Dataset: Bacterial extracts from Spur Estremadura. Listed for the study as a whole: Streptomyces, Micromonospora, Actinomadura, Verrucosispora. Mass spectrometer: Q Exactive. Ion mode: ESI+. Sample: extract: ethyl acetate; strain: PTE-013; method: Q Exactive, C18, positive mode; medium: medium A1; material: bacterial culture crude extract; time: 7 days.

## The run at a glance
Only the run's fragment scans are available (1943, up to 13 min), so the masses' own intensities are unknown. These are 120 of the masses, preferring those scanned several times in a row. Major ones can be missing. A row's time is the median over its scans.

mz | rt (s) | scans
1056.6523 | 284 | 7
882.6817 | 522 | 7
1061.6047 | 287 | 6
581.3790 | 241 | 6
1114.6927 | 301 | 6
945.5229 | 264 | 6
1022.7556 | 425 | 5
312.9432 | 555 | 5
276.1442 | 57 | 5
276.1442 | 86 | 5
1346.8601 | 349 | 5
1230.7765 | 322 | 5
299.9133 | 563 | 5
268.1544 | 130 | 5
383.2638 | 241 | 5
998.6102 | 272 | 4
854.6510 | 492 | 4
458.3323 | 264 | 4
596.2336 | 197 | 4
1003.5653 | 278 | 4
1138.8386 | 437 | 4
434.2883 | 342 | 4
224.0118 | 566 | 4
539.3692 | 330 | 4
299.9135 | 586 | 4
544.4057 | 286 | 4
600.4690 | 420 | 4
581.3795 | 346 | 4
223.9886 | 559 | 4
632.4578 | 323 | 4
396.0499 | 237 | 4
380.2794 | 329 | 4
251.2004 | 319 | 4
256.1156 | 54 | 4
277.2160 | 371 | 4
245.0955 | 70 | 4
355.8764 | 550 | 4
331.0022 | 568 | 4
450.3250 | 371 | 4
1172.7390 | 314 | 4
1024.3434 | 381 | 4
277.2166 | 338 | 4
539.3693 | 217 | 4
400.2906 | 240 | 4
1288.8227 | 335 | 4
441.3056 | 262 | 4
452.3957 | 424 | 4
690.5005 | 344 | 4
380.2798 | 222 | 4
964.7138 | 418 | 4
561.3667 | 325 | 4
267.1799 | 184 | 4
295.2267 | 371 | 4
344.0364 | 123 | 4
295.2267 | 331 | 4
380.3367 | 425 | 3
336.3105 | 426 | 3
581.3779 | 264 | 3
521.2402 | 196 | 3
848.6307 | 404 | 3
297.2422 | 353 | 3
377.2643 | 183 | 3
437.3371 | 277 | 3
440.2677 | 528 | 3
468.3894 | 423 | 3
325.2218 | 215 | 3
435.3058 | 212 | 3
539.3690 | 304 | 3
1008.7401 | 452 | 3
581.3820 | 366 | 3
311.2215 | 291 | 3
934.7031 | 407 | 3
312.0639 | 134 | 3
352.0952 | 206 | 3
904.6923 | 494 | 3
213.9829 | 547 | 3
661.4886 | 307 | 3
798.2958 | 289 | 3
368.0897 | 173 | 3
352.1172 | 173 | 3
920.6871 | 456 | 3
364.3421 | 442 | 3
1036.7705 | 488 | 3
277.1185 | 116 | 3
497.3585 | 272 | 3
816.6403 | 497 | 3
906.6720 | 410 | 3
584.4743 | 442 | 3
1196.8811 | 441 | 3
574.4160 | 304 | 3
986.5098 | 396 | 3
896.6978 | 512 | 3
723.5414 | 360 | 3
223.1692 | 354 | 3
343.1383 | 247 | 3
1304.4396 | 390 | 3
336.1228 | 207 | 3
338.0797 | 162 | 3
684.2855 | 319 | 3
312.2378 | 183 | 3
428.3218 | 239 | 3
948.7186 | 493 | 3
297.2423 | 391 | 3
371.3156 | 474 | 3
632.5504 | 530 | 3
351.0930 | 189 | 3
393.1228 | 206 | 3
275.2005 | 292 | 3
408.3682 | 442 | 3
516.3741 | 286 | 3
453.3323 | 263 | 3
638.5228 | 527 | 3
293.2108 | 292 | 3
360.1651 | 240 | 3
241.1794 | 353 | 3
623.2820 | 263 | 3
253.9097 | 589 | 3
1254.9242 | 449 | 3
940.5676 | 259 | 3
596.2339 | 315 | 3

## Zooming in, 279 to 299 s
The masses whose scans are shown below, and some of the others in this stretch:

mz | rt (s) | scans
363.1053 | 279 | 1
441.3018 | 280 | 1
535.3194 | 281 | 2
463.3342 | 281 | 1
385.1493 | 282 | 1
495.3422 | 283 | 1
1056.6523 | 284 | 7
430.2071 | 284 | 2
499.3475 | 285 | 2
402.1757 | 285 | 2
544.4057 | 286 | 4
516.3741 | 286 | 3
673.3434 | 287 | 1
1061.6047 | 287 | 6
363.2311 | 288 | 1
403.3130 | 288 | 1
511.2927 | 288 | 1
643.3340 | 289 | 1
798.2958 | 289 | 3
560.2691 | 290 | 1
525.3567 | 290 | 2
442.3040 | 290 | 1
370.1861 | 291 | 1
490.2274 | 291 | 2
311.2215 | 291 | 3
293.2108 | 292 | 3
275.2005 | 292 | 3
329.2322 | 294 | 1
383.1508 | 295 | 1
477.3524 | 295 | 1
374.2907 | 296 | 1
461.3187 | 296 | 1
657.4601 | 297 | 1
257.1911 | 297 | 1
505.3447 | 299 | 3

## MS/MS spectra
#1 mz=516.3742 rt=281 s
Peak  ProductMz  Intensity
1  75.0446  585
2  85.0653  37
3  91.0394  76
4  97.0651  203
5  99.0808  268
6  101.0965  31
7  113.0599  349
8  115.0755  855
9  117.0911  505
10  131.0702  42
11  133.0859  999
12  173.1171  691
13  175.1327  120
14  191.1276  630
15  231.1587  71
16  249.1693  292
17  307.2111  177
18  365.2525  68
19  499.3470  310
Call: Ion C24H54NO10+, likely [M+NH4]+ of C24H50O10; structure open. Estimated probability 0.96.
Assigned peaks:
- m/z 75.0446 C3H7O2+
- m/z 91.0394 C3H7O3+
- m/z 97.0651 C6H9O+
- m/z 99.0808 C6H11O+
- m/z 113.0599 C6H9O2+
- m/z 115.0755 C6H11O2+
- m/z 117.0911 C6H13O2+
- m/z 131.0702 C6H11O3+
- m/z 133.0859 C6H13O3+
- m/z 173.1171 C9H17O3+
- m/z 175.1327 C9H19O3+
- m/z 191.1276 C9H19O4+
- m/z 231.1587 C12H23O4+
- m/z 249.1693 C12H25O5+
- m/z 499.3470 C24H51O10+ (NH3 lost)

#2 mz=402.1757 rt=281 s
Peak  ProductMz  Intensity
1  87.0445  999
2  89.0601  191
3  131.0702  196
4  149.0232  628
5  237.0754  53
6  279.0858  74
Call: Ion C18H28NO9+, likely [M+NH4]+ of C18H24O9; structure open. Estimated probability 1.00. Likely class: Benzene and substituted derivatives.
Assigned peaks:
- m/z 87.0445 C4H7O2+
- m/z 89.0601 C4H9O2+
- m/z 131.0702 C6H11O3+
- m/z 149.0232 C8H5O3+
- m/z 237.0754 C12H13O5+ (C6H15NO4 lost)
Candidates for C18H24O9 [M+NH4]+, with the chance of each:
- CC(=O)OCCOCCOC(=O)c1ccccc1C(=O)OCCOCCO (in silico): 0.20
- not listed: 0.80

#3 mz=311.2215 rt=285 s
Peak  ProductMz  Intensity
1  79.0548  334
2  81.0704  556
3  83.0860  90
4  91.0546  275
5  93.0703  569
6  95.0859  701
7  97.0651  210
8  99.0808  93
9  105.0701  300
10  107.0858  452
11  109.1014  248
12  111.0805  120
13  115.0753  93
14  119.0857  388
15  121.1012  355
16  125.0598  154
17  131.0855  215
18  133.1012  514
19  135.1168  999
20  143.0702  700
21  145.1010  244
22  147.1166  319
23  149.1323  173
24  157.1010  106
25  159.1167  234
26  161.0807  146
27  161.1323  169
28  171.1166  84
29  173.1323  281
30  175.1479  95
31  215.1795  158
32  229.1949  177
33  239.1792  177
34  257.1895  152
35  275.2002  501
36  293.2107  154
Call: Composition C18H31O4+; not identified further. Estimated probability 1.00. Likely class: Fatty Acyls.
Assigned peaks:
- m/z 79.0548 C6H7+
- m/z 81.0704 C6H9+
- m/z 83.0860 C6H11+
- m/z 91.0546 C7H7+
- m/z 93.0703 C7H9+
- m/z 95.0859 C7H11+
- m/z 97.0651 C6H9O+
- m/z 99.0808 C6H11O+
- m/z 105.0701 C8H9+
- m/z 107.0858 C8H11+
- m/z 109.1014 C8H13+
- m/z 111.0805 C7H11O+
- m/z 115.0753 C6H11O2+ (C12H20O2 lost)
- m/z 119.0857 C9H11+ (C9H20O4 lost)
- m/z 121.1012 C9H13+ (C9H18O4 lost)
- m/z 125.0598 C7H9O2+ (C11H22O2 lost)
- m/z 131.0855 C10H11+
- m/z 133.1012 C10H13+ (C8H18O4 lost)
- m/z 135.1168 C10H15+ (C8H16O4 lost)
- m/z 143.0702 C7H11O3+ (C11H20O lost)
- m/z 145.1010 C11H13+
- m/z 147.1166 C11H15+ (C7H16O4 lost)
- m/z 149.1323 C11H17+ (C7H14O4 lost)
- m/z 157.1010 C12H13+
- m/z 159.1167 C12H15+
- m/z 161.0807 C7H13O4+ (C11H18 lost)
- m/z 161.1323 C12H17+ (C6H14O4 lost)
- m/z 171.1166 C13H15+
- m/z 175.1479 C13H19+ (C5H12O4 lost)
- m/z 215.1795 C16H23+
- m/z 229.1949 C17H25+
- m/z 239.1792 C18H23+
- m/z 257.1895 C18H25O+ (3 H2O lost)
- m/z 275.2002 C18H27O2+ (2 H2O lost)
- m/z 293.2107 C18H29O3+ (H2O lost)

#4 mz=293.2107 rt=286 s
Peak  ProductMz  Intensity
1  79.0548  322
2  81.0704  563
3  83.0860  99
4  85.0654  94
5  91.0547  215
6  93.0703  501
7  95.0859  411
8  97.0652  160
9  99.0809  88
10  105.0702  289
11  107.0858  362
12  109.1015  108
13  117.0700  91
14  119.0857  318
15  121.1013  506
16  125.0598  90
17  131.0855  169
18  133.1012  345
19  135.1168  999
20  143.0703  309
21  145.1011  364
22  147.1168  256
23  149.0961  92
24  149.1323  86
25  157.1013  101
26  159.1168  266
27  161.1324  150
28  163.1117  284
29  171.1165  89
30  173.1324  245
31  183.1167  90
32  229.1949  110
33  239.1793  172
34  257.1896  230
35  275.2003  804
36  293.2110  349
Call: Composition C18H29O3+; not identified further. Estimated probability 1.00.
Assigned peaks:
- m/z 79.0548 C6H7+
- m/z 81.0704 C6H9+
- m/z 83.0860 C6H11+
- m/z 85.0654 C5H9O+
- m/z 91.0547 C7H7+
- m/z 93.0703 C7H9+
- m/z 95.0859 C7H11+ (C11H18O3 lost)
- m/z 97.0652 C6H9O+ (C12H20O2 lost)
- m/z 99.0809 C6H11O+ (C12H18O2 lost)
- m/z 105.0702 C8H9+ (C10H20O3 lost)
- m/z 107.0858 C8H11+ (C10H18O3 lost)
- m/z 109.1015 C8H13+ (C10H16O3 lost)
- m/z 117.0700 C9H9+ (C9H20O3 lost)
- m/z 119.0857 C9H11+ (C9H18O3 lost)
- m/z 121.1013 C9H13+ (C9H16O3 lost)
- m/z 125.0598 C7H9O2+ (C11H20O lost)
- m/z 131.0855 C10H11+ (C8H18O3 lost)
- m/z 133.1012 C10H13+ (C8H16O3 lost)
- m/z 135.1168 C10H15+ (C8H14O3 lost)
- m/z 143.0703 C7H11O3+ (C11H18 lost)
- m/z 145.1011 C11H13+ (C7H16O3 lost)
- m/z 147.1168 C11H15+ (C7H14O3 lost)
- m/z 149.0961 C10H13O+ (C8H16O2 lost)
- m/z 149.1323 C11H17+ (C7H12O3 lost)
- m/z 157.1013 C12H13+
- m/z 159.1168 C12H15+ (C6H14O3 lost)
- m/z 161.1324 C12H17+ (C6H12O3 lost)
- m/z 163.1117 C11H15O+ (C7H14O2 lost)
- m/z 173.1324 C13H17+ (C5H12O3 lost)
- m/z 229.1949 C17H25+ (CH2O2 + H2O lost)
- m/z 239.1793 C18H23+ (3 H2O lost)
- m/z 257.1896 C18H25O+ (2 H2O lost)
- m/z 275.2003 C18H27O2+ (H2O lost)
- m/z 293.2110 C18H29O3+ (precursor)

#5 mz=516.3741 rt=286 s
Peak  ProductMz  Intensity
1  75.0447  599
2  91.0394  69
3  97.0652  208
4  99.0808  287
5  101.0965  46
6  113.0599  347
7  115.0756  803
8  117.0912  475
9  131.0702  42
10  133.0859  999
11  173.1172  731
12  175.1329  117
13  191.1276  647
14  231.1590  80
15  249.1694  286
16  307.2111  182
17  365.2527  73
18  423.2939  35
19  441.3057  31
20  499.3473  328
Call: Ion C24H54NO10+, likely [M+NH4]+ of C24H50O10; structure open. Estimated probability 0.96.
Assigned peaks:
- m/z 75.0447 C3H7O2+
- m/z 91.0394 C3H7O3+
- m/z 97.0652 C6H9O+
- m/z 99.0808 C6H11O+
- m/z 101.0965 C6H13O+
- m/z 113.0599 C6H9O2+
- m/z 115.0756 C6H11O2+
- m/z 117.0912 C6H13O2+
- m/z 131.0702 C6H11O3+
- m/z 133.0859 C6H13O3+
- m/z 173.1172 C9H17O3+
- m/z 175.1329 C9H19O3+
- m/z 191.1276 C9H19O4+
- m/z 231.1590 C12H23O4+
- m/z 249.1694 C12H25O5+
- m/z 499.3473 C24H51O10+ (NH3 lost)

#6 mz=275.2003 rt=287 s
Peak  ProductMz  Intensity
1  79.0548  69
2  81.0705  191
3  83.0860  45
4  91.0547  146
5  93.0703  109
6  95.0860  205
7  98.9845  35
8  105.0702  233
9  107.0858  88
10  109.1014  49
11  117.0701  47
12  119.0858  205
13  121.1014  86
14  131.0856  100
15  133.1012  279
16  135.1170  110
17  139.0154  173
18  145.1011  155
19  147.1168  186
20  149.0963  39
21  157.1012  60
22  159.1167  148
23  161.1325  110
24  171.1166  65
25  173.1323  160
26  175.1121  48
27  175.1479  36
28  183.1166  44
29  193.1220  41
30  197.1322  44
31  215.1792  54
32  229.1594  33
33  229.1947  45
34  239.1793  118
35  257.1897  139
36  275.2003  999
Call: Composition C18H27O2+; not identified further. Estimated probability 1.00. Likely class: Fatty Acyls.
Assigned peaks:
- m/z 79.0548 C6H7+ (C12H20O2 lost)
- m/z 81.0705 C6H9+ (C12H18O2 lost)
- m/z 83.0860 C6H11+ (C12H16O2 lost)
- m/z 91.0547 C7H7+ (C11H20O2 lost)
- m/z 93.0703 C7H9+ (C11H18O2 lost)
- m/z 95.0860 C7H11+ (C11H16O2 lost)
- m/z 105.0702 C8H9+ (C10H18O2 lost)
- m/z 107.0858 C8H11+ (C10H16O2 lost)
- m/z 109.1014 C8H13+ (C10H14O2 lost)
- m/z 117.0701 C9H9+ (C9H18O2 lost)
- m/z 119.0858 C9H11+ (C9H16O2 lost)
- m/z 121.1014 C9H13+ (C9H14O2 lost)
- m/z 131.0856 C10H11+ (C8H16O2 lost)
- m/z 133.1012 C10H13+ (C8H14O2 lost)
- m/z 135.1170 C10H15+ (C8H12O2 lost)
- m/z 145.1011 C11H13+ (C7H14O2 lost)
- m/z 147.1168 C11H15+ (C7H12O2 lost)
- m/z 149.0963 C10H13O+ (C8H14O lost)
- m/z 157.1012 C12H13+ (C6H14O2 lost)
- m/z 159.1167 C12H15+ (C6H12O2 lost)
- m/z 161.1325 C12H17+ (C6H10O2 lost)
- m/z 171.1166 C13H15+ (C5H12O2 lost)
- m/z 173.1323 C13H17+ (C5H10O2 lost)
- m/z 175.1121 C12H15O+ (C6H12O lost)
- m/z 175.1479 C13H19+ (C5H8O2 lost)
- m/z 193.1220 C12H17O2+ (C6H10 lost)
- m/z 197.1322 C15H17+
- m/z 215.1792 C16H23+ (C2H4O2 lost)
- m/z 229.1594 C16H21O+ (C2H6O lost)
- m/z 229.1947 C17H25+ (CH2O2 lost)
- m/z 239.1793 C18H23+ (2 H2O lost)
- m/z 257.1897 C18H25O+ (H2O lost)
- m/z 275.2003 C18H27O2+ (precursor)

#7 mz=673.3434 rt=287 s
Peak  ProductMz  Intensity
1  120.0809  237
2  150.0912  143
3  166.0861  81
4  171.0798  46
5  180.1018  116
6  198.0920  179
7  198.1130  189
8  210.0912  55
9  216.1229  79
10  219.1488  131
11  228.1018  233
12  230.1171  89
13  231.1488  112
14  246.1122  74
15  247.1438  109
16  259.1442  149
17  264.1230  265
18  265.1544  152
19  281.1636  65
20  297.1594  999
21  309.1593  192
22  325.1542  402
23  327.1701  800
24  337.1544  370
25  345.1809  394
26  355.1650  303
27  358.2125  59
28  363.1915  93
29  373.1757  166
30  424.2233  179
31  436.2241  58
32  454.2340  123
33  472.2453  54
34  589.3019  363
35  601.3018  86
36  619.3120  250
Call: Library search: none. Tentative formulas, best first: C34H49N4O10+, score 0.16. Neutral losses: 3 H2O to 619.3120. By mass alone: 150.0912 C9H12NO+, 120.0809 C8H10N+.

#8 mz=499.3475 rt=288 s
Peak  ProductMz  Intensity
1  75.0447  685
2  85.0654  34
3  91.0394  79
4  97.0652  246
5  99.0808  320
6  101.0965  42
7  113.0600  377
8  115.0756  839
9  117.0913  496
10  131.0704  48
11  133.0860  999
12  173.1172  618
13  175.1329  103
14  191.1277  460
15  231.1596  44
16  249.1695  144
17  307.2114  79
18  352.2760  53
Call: Comes out with scan 1, and the two masses fit one molecule, C24H50O10, as [M+NH4]+ there and [M+H]+ here. So this ion is probably C24H51O10+.
Assigned peaks:
- m/z 75.0447 C3H7O2+
- m/z 91.0394 C3H7O3+
- m/z 97.0652 C6H9O+
- m/z 99.0808 C6H11O+
- m/z 101.0965 C6H13O+
- m/z 113.0600 C6H9O2+
- m/z 115.0756 C6H11O2+
- m/z 117.0913 C6H13O2+
- m/z 131.0704 C6H11O3+
- m/z 133.0860 C6H13O3+
- m/z 173.1172 C9H17O3+
- m/z 175.1329 C9H19O3+
- m/z 191.1277 C9H19O4+
- m/z 231.1596 C12H23O4+
- m/z 249.1695 C12H25O5+
- m/z 307.2114 C15H31O6+ (C9H20O4 lost)

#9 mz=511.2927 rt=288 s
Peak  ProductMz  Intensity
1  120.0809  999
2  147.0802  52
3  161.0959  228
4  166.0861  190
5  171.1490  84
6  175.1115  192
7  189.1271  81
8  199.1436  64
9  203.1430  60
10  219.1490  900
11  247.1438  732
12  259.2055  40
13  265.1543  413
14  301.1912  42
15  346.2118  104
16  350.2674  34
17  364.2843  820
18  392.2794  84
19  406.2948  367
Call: [M+H]+ of C28H38N4O5; a weak lead is Bilaid A, CC(C)C(NC(=O)C(N)Cc1ccccc1)C(=O)NC(C(=O)NC(Cc1ccccc1)C(=O)O)C(C)C or something close to it. Estimated probability 0.64.
Assigned peaks:
- m/z 120.0809 C8H10N+
- m/z 147.0802 C10H11O+
- m/z 161.0959 C11H13O+
- m/z 166.0861 C9H12NO2+
- m/z 171.1490 C9H19N2O+
- m/z 175.1115 C12H15O+
- m/z 189.1271 C13H17O+
- m/z 199.1436 C10H19N2O2+
- m/z 203.1430 C14H19O+
- m/z 219.1490 C13H19N2O+
- m/z 247.1438 C14H19N2O2+
- m/z 259.2055 C18H27O+
- m/z 265.1543 C14H21N2O3+
- m/z 301.1912 C18H25N2O2+
- m/z 346.2118 C19H28N3O3+ (C9H11NO2 lost)

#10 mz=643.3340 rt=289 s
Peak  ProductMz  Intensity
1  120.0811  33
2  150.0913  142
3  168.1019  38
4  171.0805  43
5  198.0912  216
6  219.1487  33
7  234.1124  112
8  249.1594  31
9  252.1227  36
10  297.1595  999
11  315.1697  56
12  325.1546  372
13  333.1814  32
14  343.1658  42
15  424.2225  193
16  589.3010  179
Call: Ion formula probably C33H47N4O9+. Estimated probability 0.62.
Assigned peaks:
- m/z 150.0913 C9H12NO+
- m/z 171.0805 C12H11O+
- m/z 198.0912 C13H12NO+
- m/z 234.1124 C13H16NO3+
- m/z 297.1595 C18H21N2O2+
- m/z 315.1697 C18H23N2O3+
- m/z 325.1546 C19H21N2O3+
- m/z 343.1658 C19H23N2O4+
- m/z 424.2225 C24H30N3O4+
- m/z 589.3010 C33H41N4O6+ (3 H2O lost)

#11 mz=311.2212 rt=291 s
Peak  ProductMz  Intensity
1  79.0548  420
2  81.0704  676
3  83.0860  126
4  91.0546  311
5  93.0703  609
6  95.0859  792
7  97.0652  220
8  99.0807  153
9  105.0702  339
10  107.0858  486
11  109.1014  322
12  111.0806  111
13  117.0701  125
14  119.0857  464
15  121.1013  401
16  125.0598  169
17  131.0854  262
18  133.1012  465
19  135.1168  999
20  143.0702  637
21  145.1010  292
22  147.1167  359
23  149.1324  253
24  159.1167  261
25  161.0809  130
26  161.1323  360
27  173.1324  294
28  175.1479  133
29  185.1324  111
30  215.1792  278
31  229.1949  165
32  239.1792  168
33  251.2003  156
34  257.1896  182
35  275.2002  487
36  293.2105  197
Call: Composition C18H31O4+; not identified further. Estimated probability 1.00. Likely class: Fatty Acyls.
Assigned peaks:
- m/z 79.0548 C6H7+
- m/z 81.0704 C6H9+
- m/z 83.0860 C6H11+
- m/z 91.0546 C7H7+
- m/z 93.0703 C7H9+
- m/z 95.0859 C7H11+
- m/z 97.0652 C6H9O+
- m/z 99.0807 C6H11O+
- m/z 105.0702 C8H9+
- m/z 107.0858 C8H11+
- m/z 109.1014 C8H13+
- m/z 111.0806 C7H11O+
- m/z 117.0701 C9H9+
- m/z 119.0857 C9H11+ (C9H20O4 lost)
- m/z 121.1013 C9H13+ (C9H18O4 lost)
- m/z 125.0598 C7H9O2+ (C11H22O2 lost)
- m/z 131.0854 C10H11+
- m/z 133.1012 C10H13+ (C8H18O4 lost)
- m/z 135.1168 C10H15+ (C8H16O4 lost)
- m/z 143.0702 C7H11O3+ (C11H20O lost)
- m/z 145.1010 C11H13+
- m/z 147.1167 C11H15+ (C7H16O4 lost)
- m/z 149.1324 C11H17+ (C7H14O4 lost)
- m/z 159.1167 C12H15+
- m/z 161.0809 C7H13O4+ (C11H18 lost)
- m/z 161.1323 C12H17+ (C6H14O4 lost)
- m/z 175.1479 C13H19+ (C5H12O4 lost)
- m/z 215.1792 C16H23+
- m/z 229.1949 C17H25+
- m/z 239.1792 C18H23+
- m/z 251.2003 C16H27O2+ (C2H4O2 lost)
- m/z 257.1896 C18H25O+ (3 H2O lost)
- m/z 275.2002 C18H27O2+ (2 H2O lost)
- m/z 293.2105 C18H29O3+ (H2O lost)

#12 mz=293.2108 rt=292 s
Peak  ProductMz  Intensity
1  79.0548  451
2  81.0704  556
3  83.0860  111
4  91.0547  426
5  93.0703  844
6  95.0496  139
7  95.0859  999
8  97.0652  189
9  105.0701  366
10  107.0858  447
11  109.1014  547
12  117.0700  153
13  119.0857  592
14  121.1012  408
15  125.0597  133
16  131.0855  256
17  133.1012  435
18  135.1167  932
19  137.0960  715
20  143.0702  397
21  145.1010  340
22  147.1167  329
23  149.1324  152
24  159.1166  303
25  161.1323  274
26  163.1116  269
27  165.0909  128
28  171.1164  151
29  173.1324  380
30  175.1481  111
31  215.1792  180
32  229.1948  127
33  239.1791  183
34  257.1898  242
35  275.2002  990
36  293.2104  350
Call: Composition C18H29O3+; not identified further. Estimated probability 1.00.
Assigned peaks:
- m/z 79.0548 C6H7+
- m/z 81.0704 C6H9+
- m/z 83.0860 C6H11+
- m/z 91.0547 C7H7+
- m/z 93.0703 C7H9+
- m/z 95.0496 C6H7O+ (C12H22O2 lost)
- m/z 95.0859 C7H11+ (C11H18O3 lost)
- m/z 97.0652 C6H9O+ (C12H20O2 lost)
- m/z 105.0701 C8H9+ (C10H20O3 lost)
- m/z 107.0858 C8H11+ (C10H18O3 lost)
- m/z 109.1014 C8H13+ (C10H16O3 lost)
- m/z 117.0700 C9H9+ (C9H20O3 lost)
- m/z 119.0857 C9H11+ (C9H18O3 lost)
- m/z 121.1012 C9H13+ (C9H16O3 lost)
- m/z 125.0597 C7H9O2+ (C11H20O lost)
- m/z 131.0855 C10H11+ (C8H18O3 lost)
- m/z 133.1012 C10H13+ (C8H16O3 lost)
- m/z 135.1167 C10H15+ (C8H14O3 lost)
- m/z 137.0960 C9H13O+ (C9H16O2 lost)
- m/z 143.0702 C7H11O3+ (C11H18 lost)
- m/z 145.1010 C11H13+ (C7H16O3 lost)
- m/z 147.1167 C11H15+ (C7H14O3 lost)
- m/z 149.1324 C11H17+ (C7H12O3 lost)
- m/z 159.1166 C12H15+ (C6H14O3 lost)
- m/z 161.1323 C12H17+ (C6H12O3 lost)
- m/z 163.1116 C11H15O+ (C7H14O2 lost)
- m/z 165.0909 C10H13O2+ (C8H16O lost)
- m/z 173.1324 C13H17+ (C5H12O3 lost)
- m/z 175.1481 C13H19+ (C5H10O3 lost)
- m/z 215.1792 C16H23+ (C2H6O3 lost)
- m/z 229.1948 C17H25+ (CH2O2 + H2O lost)
- m/z 239.1791 C18H23+ (3 H2O lost)
- m/z 257.1898 C18H25O+ (2 H2O lost)
- m/z 275.2002 C18H27O2+ (H2O lost)
- m/z 293.2104 C18H29O3+ (precursor)

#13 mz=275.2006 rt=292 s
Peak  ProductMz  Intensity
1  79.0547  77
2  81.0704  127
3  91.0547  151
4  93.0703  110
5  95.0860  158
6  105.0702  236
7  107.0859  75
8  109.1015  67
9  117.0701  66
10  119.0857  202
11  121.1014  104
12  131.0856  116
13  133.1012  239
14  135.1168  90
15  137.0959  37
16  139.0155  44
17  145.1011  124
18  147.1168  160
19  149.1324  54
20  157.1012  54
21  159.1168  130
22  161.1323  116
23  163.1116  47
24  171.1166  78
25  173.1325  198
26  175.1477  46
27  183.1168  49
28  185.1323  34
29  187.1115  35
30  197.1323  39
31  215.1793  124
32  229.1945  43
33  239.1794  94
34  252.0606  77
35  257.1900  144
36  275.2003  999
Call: Composition C18H27O2+; not identified further. Estimated probability 1.00. Likely class: Fatty Acyls.
Assigned peaks:
- m/z 79.0547 C6H7+ (C12H20O2 lost)
- m/z 81.0704 C6H9+ (C12H18O2 lost)
- m/z 91.0547 C7H7+ (C11H20O2 lost)
- m/z 93.0703 C7H9+ (C11H18O2 lost)
- m/z 95.0860 C7H11+ (C11H16O2 lost)
- m/z 105.0702 C8H9+ (C10H18O2 lost)
- m/z 107.0859 C8H11+ (C10H16O2 lost)
- m/z 109.1015 C8H13+ (C10H14O2 lost)
- m/z 117.0701 C9H9+ (C9H18O2 lost)
- m/z 119.0857 C9H11+ (C9H16O2 lost)
- m/z 121.1014 C9H13+ (C9H14O2 lost)
- m/z 131.0856 C10H11+ (C8H16O2 lost)
- m/z 133.1012 C10H13+ (C8H14O2 lost)
- m/z 135.1168 C10H15+ (C8H12O2 lost)
- m/z 137.0959 C9H13O+ (C9H14O lost)
- m/z 145.1011 C11H13+ (C7H14O2 lost)
- m/z 147.1168 C11H15+ (C7H12O2 lost)
- m/z 149.1324 C11H17+ (C7H10O2 lost)
- m/z 157.1012 C12H13+ (C6H14O2 lost)
- m/z 159.1168 C12H15+ (C6H12O2 lost)
- m/z 161.1323 C12H17+ (C6H10O2 lost)
- m/z 163.1116 C11H15O+ (C7H12O lost)
- m/z 171.1166 C13H15+ (C5H12O2 lost)
- m/z 173.1325 C13H17+ (C5H10O2 lost)
- m/z 175.1477 C13H19+ (C5H8O2 lost)
- m/z 185.1323 C14H17+ (C4H10O2 lost)
- m/z 187.1115 C13H15O+ (C5H12O lost)
- m/z 197.1323 C15H17+
- m/z 215.1793 C16H23+ (C2H4O2 lost)
- m/z 229.1945 C17H25+ (CH2O2 lost)
- m/z 239.1794 C18H23+ (2 H2O lost)
- m/z 257.1900 C18H25O+ (H2O lost)
- m/z 275.2003 C18H27O2+ (precursor)

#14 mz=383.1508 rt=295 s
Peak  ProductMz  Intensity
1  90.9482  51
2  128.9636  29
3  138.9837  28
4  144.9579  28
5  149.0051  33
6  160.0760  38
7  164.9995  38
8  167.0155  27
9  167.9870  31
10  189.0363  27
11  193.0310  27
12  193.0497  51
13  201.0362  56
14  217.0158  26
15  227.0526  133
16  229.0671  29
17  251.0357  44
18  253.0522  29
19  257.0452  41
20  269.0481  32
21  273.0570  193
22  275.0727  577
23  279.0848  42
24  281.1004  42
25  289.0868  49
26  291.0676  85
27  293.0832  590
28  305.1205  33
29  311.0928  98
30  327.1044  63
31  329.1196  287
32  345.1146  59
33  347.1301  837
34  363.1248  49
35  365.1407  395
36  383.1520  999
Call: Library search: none. No confident formula. Neutral losses: H2O to 365.1407, 2 H2O to 347.1301, 3 H2O to 329.1196.

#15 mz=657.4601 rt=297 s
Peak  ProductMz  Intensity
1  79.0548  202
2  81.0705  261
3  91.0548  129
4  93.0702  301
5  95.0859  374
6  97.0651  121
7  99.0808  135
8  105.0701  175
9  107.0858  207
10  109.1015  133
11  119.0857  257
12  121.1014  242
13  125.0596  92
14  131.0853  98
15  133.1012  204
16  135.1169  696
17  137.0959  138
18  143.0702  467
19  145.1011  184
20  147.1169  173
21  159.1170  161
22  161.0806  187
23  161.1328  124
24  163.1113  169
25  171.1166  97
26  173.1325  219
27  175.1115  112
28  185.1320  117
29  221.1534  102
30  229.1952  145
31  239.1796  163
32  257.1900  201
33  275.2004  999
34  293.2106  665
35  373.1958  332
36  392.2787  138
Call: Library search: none. Tentative formulas, best first: C35H66N2O7P+, score 0.72. If right, neutral C35H65N2O7P, [M+H]+. If C35H66N2O7P+: fragments: 392.2787 C23H38NO4+, 293.2106 C18H29O3+, 275.2004 C18H27O2+, 257.1900 C18H25O+, 239.1796 C18H23+, 229.1952 C17H25+, 221.1534 C14H21O2+, 185.1320 C14H17+, 175.1115 C12H15O+, 173.1325 C13H17+, 171.1166 C13H15+, 163.1113 C11H15O+, 161.1328 C12H17+, 161.0806 C7H13O4+, 159.1170 C12H15+, 147.1169 C11H15+, 145.1011 C11H13+, 143.0702 C7H11O3+, 137.0959 C9H13O+, 135.1169 C10H15+, 133.1012 C10H13+, 131.0853 C10H11+, 125.0596 C7H9O2+, 121.1014 C9H13+, 119.0857 C9H11+, 109.1015 C8H13+, 107.0858 C8H11+, 105.0701 C8H9+, 99.0808 C6H11O+, 97.0651 C6H9O+, 95.0859 C7H11+, 93.0702 C7H9+, 91.0548 C7H7+, 81.0705 C6H9+, 79.0548 C6H7+.

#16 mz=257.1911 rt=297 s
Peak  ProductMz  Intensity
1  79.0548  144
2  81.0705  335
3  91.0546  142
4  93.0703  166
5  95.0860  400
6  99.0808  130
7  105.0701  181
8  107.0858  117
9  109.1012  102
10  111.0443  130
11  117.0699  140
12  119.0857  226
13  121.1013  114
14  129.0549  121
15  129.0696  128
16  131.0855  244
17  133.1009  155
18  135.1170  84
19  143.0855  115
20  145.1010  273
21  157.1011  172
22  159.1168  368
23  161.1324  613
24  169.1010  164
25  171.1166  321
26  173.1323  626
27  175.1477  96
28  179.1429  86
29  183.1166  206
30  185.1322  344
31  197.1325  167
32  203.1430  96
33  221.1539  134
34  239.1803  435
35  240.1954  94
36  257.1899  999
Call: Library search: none. No confident formula. Neutral losses: H2O to 239.1803. By mass alone: 173.1323 C13H17+, 171.1166 C13H15+, 169.1010 C13H13+, 161.1324 C12H17+, 159.1168 C12H15+, 157.1011 C12H13+, 145.1010 C11H13+, 143.0855 C11H11+, 135.1170 C10H15+, 133.1009 C10H13+, 131.0855 C10H11+, 129.0696 C10H9+, 121.1013 C9H13+, 119.0857 C9H11+, 117.0699 C9H9+, 109.1012 C8H13+, 107.0858 C8H11+, 105.0701 C8H9+, 99.0808 C6H11O+, 95.0860 C7H11+, 93.0703 C7H9+, 91.0546 C7H7+, 81.0705 C6H9+, 79.0548 C6H7+.

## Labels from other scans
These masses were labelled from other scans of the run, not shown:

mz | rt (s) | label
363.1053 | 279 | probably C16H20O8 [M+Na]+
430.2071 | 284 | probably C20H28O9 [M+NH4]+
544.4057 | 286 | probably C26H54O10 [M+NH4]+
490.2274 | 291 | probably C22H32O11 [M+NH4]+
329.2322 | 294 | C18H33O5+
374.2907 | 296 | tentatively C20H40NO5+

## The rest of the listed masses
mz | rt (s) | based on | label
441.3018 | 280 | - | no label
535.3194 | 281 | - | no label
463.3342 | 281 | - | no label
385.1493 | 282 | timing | probably [M+H]+ of the molecule that gives 402.1757 (C18H24O9)
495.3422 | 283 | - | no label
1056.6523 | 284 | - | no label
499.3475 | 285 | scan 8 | probably C24H50O10 [M+H]+
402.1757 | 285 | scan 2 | probably C18H24O9 [M+NH4]+
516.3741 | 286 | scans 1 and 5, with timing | probably [M+NH4]+ of the molecule that gives 499.3475 (C24H50O10)
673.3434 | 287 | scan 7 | no label
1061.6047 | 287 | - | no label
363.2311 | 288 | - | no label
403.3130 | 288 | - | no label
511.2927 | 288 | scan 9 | tentatively Bilaid A or an isomer, C28H38N4O5 [M+H]+
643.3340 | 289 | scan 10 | tentatively C33H47N4O9+
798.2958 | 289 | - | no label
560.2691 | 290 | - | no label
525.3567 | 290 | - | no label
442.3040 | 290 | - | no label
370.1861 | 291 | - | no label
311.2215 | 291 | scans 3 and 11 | C18H31O4+
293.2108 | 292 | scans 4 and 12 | C18H29O3+
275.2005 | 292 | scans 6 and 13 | C18H27O2+
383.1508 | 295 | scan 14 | no label
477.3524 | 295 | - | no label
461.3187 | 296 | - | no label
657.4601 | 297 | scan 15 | no label
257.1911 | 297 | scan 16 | no label
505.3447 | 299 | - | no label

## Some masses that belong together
- At 285 s, 2 masses probably come from one molecule, C24H50O10: 499.3475 [M+H]+ and 516.3741 [M+NH4]+.
- At 285 s, 2 masses probably come from one molecule, C18H24O9: 402.1757 [M+NH4]+ and 385.1493 [M+H]+.